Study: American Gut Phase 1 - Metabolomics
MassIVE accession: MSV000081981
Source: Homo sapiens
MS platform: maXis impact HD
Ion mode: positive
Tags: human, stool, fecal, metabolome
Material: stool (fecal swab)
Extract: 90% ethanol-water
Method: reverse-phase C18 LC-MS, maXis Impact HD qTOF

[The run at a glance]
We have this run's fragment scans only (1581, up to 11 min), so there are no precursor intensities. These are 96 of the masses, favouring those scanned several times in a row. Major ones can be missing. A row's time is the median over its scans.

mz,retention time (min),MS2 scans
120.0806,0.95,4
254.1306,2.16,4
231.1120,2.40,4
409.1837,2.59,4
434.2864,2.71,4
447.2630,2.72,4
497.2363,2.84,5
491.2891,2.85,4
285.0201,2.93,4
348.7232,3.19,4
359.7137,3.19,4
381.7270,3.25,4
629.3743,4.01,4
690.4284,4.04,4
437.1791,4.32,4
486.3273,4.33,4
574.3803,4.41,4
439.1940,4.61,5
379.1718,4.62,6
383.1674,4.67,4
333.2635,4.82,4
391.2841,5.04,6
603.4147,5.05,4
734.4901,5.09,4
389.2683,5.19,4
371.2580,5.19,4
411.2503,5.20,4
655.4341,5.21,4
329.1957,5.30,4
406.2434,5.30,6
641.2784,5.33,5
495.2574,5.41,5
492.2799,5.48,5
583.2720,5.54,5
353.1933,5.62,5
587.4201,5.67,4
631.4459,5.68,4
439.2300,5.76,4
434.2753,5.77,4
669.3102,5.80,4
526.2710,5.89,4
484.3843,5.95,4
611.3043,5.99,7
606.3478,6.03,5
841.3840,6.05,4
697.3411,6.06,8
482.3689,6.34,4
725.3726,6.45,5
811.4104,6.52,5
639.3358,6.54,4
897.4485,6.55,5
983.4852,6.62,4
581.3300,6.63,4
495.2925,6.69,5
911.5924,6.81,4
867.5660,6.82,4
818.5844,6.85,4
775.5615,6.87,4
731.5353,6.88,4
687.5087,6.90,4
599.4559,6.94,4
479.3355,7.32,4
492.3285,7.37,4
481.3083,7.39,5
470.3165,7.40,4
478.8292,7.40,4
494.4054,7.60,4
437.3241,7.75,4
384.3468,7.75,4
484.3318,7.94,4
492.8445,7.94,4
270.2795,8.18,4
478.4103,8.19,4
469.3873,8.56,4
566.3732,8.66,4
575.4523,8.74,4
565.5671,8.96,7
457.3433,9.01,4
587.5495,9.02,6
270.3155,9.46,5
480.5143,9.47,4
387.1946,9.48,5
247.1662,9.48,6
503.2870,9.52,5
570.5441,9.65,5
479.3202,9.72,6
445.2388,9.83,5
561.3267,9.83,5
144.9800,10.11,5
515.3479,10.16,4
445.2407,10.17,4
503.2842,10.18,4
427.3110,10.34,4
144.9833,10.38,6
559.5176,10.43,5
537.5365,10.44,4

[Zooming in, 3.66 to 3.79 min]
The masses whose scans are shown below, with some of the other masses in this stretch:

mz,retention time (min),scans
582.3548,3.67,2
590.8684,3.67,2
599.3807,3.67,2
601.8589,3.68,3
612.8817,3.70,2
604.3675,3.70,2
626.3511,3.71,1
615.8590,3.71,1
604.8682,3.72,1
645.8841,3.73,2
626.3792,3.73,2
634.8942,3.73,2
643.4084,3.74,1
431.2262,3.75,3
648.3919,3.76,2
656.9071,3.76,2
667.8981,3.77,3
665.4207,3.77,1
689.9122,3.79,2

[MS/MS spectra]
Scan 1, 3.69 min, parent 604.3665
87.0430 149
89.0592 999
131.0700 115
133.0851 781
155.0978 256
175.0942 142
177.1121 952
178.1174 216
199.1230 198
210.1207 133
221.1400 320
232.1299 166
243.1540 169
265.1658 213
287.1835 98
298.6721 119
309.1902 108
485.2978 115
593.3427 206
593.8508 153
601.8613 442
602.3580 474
Composition C30H54NO11+; not identified further. A better scan would help confirm this.
Peak formulas, by exact mass: 485.2978 C25H43NO8+• | 309.1902 C14H29O7+ | 287.1835 C15H27O5+ | 265.1658 C15H23NO3+• | 221.1400 C13H19NO2+• | 177.1121 C8H17O4+ | 133.0851 C6H13O3+ | 131.0700 C6H11O3+ | 89.0592 C4H9O2+ | 87.0430 C4H7O2+

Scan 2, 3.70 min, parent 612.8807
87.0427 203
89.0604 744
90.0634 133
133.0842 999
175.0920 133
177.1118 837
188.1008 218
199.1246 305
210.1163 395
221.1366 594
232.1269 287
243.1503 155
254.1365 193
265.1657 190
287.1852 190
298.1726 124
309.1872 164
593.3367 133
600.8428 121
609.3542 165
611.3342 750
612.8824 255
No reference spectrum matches. No confident formula. By mass alone: 89.0604 C4H9O2+. Often a marker: 89.0604 (polyethylene glycol unit); isomers are possible.

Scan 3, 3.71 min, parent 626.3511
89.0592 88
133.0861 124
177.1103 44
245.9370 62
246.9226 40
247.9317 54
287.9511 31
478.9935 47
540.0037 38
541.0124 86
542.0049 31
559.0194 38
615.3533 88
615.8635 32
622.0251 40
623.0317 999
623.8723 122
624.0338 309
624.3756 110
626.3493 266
Best ion formula, uncertain: C32H52NO11+. A better scan would help confirm this. Much of the strong signal is not assigned to this ion.

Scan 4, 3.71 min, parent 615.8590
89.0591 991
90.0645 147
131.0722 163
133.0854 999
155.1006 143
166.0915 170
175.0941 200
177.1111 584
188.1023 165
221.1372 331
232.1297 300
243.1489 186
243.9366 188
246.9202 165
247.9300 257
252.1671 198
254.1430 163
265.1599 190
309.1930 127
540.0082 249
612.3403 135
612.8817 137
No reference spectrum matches. No confident formula. By mass alone: 89.0591 C4H9O2+. Often a marker: 89.0591 (polyethylene glycol unit); isomers are possible.

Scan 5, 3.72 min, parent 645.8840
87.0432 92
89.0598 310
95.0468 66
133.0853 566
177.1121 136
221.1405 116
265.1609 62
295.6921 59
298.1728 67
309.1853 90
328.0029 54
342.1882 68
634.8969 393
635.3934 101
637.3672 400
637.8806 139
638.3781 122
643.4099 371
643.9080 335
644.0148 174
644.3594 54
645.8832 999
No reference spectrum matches. No confident formula. By mass alone: 89.0598 C4H9O2+, 87.0432 C4H7O2+. Often a marker: 89.0598 (polyethylene glycol unit); isomers are possible.

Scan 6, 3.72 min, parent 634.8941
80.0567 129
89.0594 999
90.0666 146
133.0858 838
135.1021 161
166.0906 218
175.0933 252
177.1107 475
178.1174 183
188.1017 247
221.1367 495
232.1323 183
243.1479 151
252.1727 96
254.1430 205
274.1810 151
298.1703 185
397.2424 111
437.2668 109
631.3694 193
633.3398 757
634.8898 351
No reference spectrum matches. No confident formula. By mass alone: 135.1021 C6H15O3+, 89.0594 C4H9O2+. Often a marker: 89.0594 (polyethylene glycol unit); isomers are possible.

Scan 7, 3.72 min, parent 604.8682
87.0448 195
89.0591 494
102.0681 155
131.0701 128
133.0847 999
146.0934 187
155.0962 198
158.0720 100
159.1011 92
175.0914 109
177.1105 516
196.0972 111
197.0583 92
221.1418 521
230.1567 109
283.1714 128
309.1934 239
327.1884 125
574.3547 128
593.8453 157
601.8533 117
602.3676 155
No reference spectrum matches. No confident formula. By mass alone: 89.0591 C4H9O2+, 87.0448 C4H7O2+. Often a marker: 89.0591 (polyethylene glycol unit); isomers are possible.

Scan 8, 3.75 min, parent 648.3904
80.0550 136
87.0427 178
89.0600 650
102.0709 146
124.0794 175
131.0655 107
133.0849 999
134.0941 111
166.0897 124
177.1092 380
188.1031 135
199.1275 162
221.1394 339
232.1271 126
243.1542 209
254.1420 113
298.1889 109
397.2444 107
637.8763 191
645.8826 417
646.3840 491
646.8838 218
Best ion formula, uncertain: C32H58NO12+. A better scan would help confirm this.

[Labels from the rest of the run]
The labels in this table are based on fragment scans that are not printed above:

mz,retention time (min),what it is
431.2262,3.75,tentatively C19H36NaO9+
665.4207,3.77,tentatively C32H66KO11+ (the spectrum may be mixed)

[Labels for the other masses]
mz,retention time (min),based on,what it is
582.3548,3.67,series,"likely an ethoxylated polymer, in a series with steps of C2H4O"
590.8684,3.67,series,"likely an ethoxylated polymer, in a series with steps of C2H4O"
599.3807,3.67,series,"likely an ethoxylated polymer, in a series with steps of C2H4O"
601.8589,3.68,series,"likely an ethoxylated polymer, in a series with steps of C2H4O"
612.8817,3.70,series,"likely an ethoxylated polymer, in a series with steps of C2H4O"
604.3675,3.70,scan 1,"probably C30H54NO11+, in a PEG-type series, so probably a contaminant"
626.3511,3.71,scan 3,tentatively C32H52NO11+ (the spectrum may be mixed)
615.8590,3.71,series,"likely an ethoxylated polymer, in a series with steps of C2H4O"
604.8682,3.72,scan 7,not assigned
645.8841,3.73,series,"likely an ethoxylated polymer, in a series with steps of C2H4O"
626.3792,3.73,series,"likely an ethoxylated polymer, in a series with steps of C2H4O"
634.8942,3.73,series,"likely an ethoxylated polymer, in a series with steps of C2H4O"
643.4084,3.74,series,"likely an ethoxylated polymer, in a series with steps of C2H4O"
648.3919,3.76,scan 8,"tentatively C32H58NO12+, in a PEG-type series, so probably a contaminant"
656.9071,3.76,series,"likely an ethoxylated polymer, in a series with steps of C2H4O"
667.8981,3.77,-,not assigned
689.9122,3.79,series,"likely an ethoxylated polymer, in a series with steps of C2H4O"